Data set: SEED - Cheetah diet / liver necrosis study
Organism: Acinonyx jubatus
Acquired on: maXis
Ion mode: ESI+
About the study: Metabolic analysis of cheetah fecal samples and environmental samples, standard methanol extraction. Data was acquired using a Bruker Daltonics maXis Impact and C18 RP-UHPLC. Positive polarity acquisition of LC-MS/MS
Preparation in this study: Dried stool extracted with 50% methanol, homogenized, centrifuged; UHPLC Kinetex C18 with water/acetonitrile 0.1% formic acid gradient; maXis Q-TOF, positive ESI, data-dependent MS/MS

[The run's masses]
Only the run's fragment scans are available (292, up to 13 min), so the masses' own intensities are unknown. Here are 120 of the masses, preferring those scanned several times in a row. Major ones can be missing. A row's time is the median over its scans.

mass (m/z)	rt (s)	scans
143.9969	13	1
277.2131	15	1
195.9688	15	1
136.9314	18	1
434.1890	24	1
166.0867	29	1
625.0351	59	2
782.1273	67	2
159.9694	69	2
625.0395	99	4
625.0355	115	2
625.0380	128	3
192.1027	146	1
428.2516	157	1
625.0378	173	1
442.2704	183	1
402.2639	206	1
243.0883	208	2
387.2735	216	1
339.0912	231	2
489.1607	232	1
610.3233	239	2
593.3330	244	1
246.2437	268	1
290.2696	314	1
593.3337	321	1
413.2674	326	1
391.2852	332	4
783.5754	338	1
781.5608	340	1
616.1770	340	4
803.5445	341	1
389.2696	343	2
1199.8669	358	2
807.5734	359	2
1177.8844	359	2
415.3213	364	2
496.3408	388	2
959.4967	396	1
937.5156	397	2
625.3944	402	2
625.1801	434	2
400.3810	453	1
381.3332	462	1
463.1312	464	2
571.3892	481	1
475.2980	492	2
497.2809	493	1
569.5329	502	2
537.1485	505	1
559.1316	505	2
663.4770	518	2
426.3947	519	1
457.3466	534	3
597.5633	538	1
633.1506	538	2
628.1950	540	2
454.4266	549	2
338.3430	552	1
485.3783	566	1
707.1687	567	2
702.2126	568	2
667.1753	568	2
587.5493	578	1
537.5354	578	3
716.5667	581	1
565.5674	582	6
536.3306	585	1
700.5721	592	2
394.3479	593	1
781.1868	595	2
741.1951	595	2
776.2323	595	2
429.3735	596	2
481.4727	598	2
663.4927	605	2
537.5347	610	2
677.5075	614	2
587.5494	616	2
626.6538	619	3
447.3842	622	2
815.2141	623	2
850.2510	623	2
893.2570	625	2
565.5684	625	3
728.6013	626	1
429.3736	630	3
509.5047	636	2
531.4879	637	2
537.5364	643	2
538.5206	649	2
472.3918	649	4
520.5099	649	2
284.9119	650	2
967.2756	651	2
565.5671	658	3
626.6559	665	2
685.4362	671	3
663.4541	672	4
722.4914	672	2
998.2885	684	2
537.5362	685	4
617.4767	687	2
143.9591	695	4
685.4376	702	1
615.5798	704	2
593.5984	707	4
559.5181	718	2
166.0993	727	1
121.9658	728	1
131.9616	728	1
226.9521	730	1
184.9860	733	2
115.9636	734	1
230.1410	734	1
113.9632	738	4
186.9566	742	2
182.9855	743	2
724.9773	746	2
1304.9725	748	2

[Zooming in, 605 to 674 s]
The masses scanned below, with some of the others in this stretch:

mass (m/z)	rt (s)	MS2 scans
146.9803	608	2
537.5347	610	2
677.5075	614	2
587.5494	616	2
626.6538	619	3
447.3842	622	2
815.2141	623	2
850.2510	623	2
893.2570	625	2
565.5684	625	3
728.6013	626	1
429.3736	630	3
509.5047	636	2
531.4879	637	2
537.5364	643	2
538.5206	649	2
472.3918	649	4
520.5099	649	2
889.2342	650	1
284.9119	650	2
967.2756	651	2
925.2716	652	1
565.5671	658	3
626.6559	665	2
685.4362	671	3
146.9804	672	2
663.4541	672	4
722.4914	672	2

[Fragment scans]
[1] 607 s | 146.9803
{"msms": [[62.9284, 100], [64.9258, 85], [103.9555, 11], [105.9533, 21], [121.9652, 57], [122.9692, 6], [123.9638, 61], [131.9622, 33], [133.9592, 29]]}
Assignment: Likely inorganic or metal-containing ion.

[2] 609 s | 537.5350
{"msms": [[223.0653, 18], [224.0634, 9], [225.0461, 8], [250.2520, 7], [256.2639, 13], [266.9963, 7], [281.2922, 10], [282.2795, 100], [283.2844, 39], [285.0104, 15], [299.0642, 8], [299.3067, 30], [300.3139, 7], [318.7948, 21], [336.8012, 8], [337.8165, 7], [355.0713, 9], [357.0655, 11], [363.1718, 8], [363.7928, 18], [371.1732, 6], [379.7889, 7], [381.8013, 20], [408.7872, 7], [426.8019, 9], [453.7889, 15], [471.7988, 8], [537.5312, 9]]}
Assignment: Likely N-[2-(hexadecanoylamino)ethyl]hexadecanamide, CCCCCCCCCCCCCCCC(=O)NCCNC(=O)CCCCCCCCCCCCCCC or a close isomer (C34H68N2O2, [M+H]+).

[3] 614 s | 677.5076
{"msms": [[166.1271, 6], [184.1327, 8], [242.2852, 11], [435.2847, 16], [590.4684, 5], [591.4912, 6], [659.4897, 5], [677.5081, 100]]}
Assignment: Tentatively CC(C)CCCCCCCCCCCC(=O)OC(CCCCCCCCCCCC(C)C)CC(=O)NCC(=O)NC(CO)C(=O)O or a related isomer (C37H70N2O7, [M+Na]+). This scan alone may not settle the call.
Ranked candidates for C37H70N2O7 [M+Na]+: 39% CC(C)CCCCCCCCCCCC(=O)OC(CCCCCCCCCCCC(C)C)CC(=O)NCC(=O)NC(CO)C(=O)O; 6% NAGlySer 15:0/17:0, CCCCCCCCCCCCCCC(=O)OC(CCCCCCCC)CCCCCCCC(=O)NCC(=O)NC(CO)C(=O)O; 4% CCCC(C)CCCCCCCCCC(CC(=O)NCC(=O)NC(CO)C(=O)O)OC(=O)CCCCCCCCCCCC(C)C; 51% not listed
Peak formulas, by exact mass: 184.1327 = C10H18NO2+; 242.2852 = C16H36N+; 435.2847 = C22H40N2NaO5+; 677.5081 = precursor

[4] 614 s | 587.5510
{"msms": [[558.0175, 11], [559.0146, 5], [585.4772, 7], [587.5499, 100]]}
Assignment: Likely inorganic or metal-containing ion. This scan alone may not settle the call.

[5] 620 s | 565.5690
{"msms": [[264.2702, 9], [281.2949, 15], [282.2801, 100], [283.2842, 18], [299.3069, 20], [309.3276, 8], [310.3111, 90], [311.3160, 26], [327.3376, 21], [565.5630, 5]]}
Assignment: Likely N-[2-(hexadecanoylamino)ethyl]octadecanamide, CCCCCCCCCCCCCCCCCC(=O)NCCNC(=O)CCCCCCCCCCCCCCC or a close isomer (C36H72N2O2, [M+H]+).
Peak formulas, by exact mass: 281.2949 = C18H37N2+; 282.2801 = C18H36NO+; 299.3069 = C18H39N2O+; 309.3276 = C20H41N2+; 310.3111 = C20H40NO+; 327.3376 = C20H43N2O+; 565.5630 = precursor

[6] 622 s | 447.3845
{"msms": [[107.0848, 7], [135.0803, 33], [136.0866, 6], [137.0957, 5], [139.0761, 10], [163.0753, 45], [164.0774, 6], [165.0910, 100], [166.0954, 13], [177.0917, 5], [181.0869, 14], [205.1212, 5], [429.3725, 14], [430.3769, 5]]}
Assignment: Ion C29H51O3+, likely [M+H]+ of C29H50O3; structure open.
Ranked candidates for C29H50O3 [M+H]+: 50% Tocopherylquinone, CC1=C(C)C(=O)C(CCC(C)(O)CCCC(C)CCCC(C)CCCC(C)C)=C(C)C1=O; 6% CC1=C(C)C(=O)C2(CCC(C)CCCC(C)CCCC(C)CCCC(C)C)OC2(C)C1=O; 6% CC1=C(C)C2=C(CCC(C)(CCCC(C)CCCC(C)CCCC(C)C)O2)C(C)(O)C1=O; 5% Cc1c(O)c(C)c2c(c1CO)OC(C)(CCCC(C)CCCC(C)CCCC(C)C)CC2; 4% CC1=C(C)C(C)(O)C(=O)C2=C1OC(C)(CCCC(C)CCCC(C)CCCC(C)C)CC2; 29% not listed
Peak formulas, by exact mass: 107.0848 = C8H11+; 135.0803 = C9H11O+; 137.0957 = C9H13O+; 139.0761 = C8H11O2+; 163.0753 = C10H11O2+; 165.0910 = C10H13O2+; 177.0917 = C11H13O2+; 181.0869 = C10H13O3+; 429.3725 = C29H49O2+

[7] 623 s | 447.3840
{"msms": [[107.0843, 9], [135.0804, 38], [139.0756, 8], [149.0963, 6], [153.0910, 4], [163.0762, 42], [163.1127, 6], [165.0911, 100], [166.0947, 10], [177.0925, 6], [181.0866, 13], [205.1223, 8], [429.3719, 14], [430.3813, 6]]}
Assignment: Ion C29H51O3+, likely [M+H]+ of C29H50O3; structure open. Likely class: Prenol lipids.
Ranked candidates for C29H50O3 [M+H]+: 50% Tocopherylquinone, CC1=C(C)C(=O)C(CCC(C)(O)CCCC(C)CCCC(C)CCCC(C)C)=C(C)C1=O; 6% CC1=C(C)C(=O)C2(CCC(C)CCCC(C)CCCC(C)CCCC(C)C)OC2(C)C1=O; 6% CC1=C(C)C2=C(CCC(C)(CCCC(C)CCCC(C)CCCC(C)C)O2)C(C)(O)C1=O; 5% Cc1c(O)c(C)c2c(c1CO)OC(C)(CCCC(C)CCCC(C)CCCC(C)C)CC2; 4% CC1=C(C)C(C)(O)C(=O)C2=C1OC(C)(CCCC(C)CCCC(C)CCCC(C)C)CC2; 29% not listed
Peak formulas, by exact mass: 135.0804 = C9H11O+; 139.0756 = C8H11O2+; 149.0963 = C10H13O+; 153.0910 = C9H13O2+; 163.0762 = C10H11O2+; 165.0911 = C10H13O2+; 181.0866 = C10H13O3+; 205.1223 = C13H17O2+; 429.3719 = C29H49O2+

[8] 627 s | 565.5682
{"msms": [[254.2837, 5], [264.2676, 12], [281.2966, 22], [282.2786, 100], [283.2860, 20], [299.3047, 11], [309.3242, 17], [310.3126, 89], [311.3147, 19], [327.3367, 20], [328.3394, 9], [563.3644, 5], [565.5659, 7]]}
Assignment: Likely N-[2-(hexadecanoylamino)ethyl]octadecanamide, CCCCCCCCCCCCCCCCCC(=O)NCCNC(=O)CCCCCCCCCCCCCCC or a close isomer (C36H72N2O2, [M+H]+).
Peak formulas, by exact mass: 254.2837 = C17H36N+; 264.2676 = C18H34N+; 282.2786 = C18H36NO+; 299.3047 = C18H39N2O+; 327.3367 = C20H43N2O+; 565.5659 = precursor

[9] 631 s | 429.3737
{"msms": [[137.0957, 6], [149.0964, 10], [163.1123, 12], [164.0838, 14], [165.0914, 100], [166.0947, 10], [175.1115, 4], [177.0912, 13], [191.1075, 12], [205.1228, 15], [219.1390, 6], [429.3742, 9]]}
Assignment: Ion C29H49O2+, likely [M+H]+ of C29H48O2; structure open.
Peak formulas, by exact mass: 137.0957 = C9H13O+; 149.0964 = C10H13O+; 163.1123 = C11H15O+; 164.0838 = C10H12O2+•; 165.0914 = C10H13O2+; 175.1115 = C12H15O+; 177.0912 = C11H13O2+; 191.1075 = C12H15O2+; 205.1228 = C13H17O2+; 429.3742 = precursor

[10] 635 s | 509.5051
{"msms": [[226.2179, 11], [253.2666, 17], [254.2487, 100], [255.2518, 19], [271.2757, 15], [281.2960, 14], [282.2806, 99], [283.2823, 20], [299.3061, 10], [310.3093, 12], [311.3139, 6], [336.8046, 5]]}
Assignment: Composition C32H65N2O2+; not identified further. This scan alone may not settle the call.

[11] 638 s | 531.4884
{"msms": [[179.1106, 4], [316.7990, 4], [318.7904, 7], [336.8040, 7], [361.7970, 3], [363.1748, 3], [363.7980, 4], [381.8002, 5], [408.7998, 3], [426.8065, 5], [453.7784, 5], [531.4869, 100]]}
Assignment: Composition C32H64N2NaO2+; not identified further. This ion alone may not settle the call.

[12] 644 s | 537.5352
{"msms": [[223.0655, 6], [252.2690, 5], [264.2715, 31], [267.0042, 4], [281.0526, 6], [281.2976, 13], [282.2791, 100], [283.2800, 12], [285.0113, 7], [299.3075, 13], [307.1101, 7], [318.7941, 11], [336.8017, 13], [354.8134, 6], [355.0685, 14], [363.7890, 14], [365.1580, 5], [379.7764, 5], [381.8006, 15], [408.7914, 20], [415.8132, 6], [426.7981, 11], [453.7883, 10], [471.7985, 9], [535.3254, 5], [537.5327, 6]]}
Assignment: Ion formula probably C34H69N2O2+. Some main peaks are unassigned, so the spectrum may be mixed.

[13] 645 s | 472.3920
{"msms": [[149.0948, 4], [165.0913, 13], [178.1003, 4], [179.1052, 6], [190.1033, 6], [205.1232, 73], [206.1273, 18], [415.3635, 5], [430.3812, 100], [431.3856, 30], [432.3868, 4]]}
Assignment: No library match. Tentative formulas, best first: C27H55NO3P+ 0.20. Mass differences fit C2H2O to 430.3812.

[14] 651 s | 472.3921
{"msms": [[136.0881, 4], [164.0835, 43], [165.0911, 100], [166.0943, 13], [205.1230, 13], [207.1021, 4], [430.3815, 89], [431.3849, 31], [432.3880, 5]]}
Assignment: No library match. Tentative formulas, best first: C27H55NO3P+ 0.31. Mass differences fit C2H2O to 430.3815.

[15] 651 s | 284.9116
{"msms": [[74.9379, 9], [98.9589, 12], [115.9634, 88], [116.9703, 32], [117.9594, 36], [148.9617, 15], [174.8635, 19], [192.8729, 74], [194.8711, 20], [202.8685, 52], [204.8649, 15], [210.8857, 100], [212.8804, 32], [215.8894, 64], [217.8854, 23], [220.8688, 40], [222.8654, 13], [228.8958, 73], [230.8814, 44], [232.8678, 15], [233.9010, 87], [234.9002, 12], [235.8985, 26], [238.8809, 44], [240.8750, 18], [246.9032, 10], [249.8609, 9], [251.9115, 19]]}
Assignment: Likely inorganic or metal-containing ion.

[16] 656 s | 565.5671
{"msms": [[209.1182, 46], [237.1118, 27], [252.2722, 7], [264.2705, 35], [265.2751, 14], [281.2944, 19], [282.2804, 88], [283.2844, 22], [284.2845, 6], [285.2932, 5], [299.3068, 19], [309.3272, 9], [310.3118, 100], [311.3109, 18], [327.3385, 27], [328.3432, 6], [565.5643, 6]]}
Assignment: Likely N-[2-(hexadecanoylamino)ethyl]octadecanamide, CCCCCCCCCCCCCCCCCC(=O)NCCNC(=O)CCCCCCCCCCCCCCC or a close isomer (C36H72N2O2, [M+H]+).

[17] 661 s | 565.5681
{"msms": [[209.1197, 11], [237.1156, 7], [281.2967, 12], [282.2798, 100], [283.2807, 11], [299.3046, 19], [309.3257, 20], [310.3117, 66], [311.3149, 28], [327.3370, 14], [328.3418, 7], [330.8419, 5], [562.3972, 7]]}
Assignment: Likely N-[2-(hexadecanoylamino)ethyl]octadecanamide, CCCCCCCCCCCCCCCCCC(=O)NCCNC(=O)CCCCCCCCCCCCCCC or a close isomer (C36H72N2O2, [M+H]+). Likely class: Fatty Acyls.
Peak formulas, by exact mass: 282.2798 = C18H36NO+; 299.3046 = C18H39N2O+; 309.3257 = C20H41N2+; 310.3117 = C20H40NO+; 327.3370 = C20H43N2O+

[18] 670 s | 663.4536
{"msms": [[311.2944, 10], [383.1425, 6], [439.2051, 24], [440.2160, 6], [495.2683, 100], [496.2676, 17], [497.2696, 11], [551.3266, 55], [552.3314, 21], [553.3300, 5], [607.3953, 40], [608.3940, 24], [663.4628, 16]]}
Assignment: Ion formula probably C42H64O4P+. This ion alone may not settle the call.

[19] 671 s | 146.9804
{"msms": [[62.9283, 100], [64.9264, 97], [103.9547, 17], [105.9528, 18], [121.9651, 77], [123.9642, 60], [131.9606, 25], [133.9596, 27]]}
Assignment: Likely inorganic or metal-containing ion.

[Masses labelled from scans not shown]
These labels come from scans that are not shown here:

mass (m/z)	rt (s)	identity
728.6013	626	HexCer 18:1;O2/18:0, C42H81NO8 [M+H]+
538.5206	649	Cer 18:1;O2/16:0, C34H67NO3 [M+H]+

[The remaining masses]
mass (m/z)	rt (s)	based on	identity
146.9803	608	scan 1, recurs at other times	probably an inorganic or metal-containing ion (perhaps background, or a peak's tail)
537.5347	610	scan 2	likely N-[2-(hexadecanoylamino)ethyl]hexadecanamide or an isomer, C34H68N2O2 [M+H]+, usually a lab contaminant
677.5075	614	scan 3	tentatively CC(C)CCCCCCCCCCCC(=O)OC(CCCCCCCCCCCC(C)C)CC(=O)NCC(=O)NC(CO)C(=O)O or an isomer, C37H70N2O7 [M+Na]+
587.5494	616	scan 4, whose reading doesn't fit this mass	not assigned
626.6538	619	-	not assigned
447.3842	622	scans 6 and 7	probably C29H50O3 [M+H]+
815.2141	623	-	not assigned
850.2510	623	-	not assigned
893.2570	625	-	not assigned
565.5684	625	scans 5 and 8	likely N-[2-(hexadecanoylamino)ethyl]octadecanamide or an isomer, C36H72N2O2 [M+H]+, usually a lab contaminant
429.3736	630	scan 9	probably C29H48O2 [M+H]+
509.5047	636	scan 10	probably C32H65N2O2+
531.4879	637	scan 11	probably C32H64N2NaO2+
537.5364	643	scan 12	tentatively C34H69N2O2+ (the spectrum may be mixed)
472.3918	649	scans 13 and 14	not assigned
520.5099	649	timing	probably [M+H-H2O]+ of the molecule that gives 538.5206 (Cer 18:1;O2/16:0)
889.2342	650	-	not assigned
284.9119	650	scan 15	probably an inorganic or metal-containing ion
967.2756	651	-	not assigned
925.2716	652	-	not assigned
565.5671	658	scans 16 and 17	likely N-[2-(hexadecanoylamino)ethyl]octadecanamide or an isomer, C36H72N2O2 [M+H]+, usually a lab contaminant
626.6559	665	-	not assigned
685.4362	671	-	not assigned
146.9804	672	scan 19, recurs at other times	probably an inorganic or metal-containing ion (perhaps background, or a peak's tail)
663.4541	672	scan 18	tentatively C42H64O4P+
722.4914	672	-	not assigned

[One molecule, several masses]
- At 649 s, 2 masses probably come from one molecule, Cer 18:1;O2/16:0 (C34H67NO3): 538.5206 [M+H]+ and 520.5099 [M+H-H2O]+.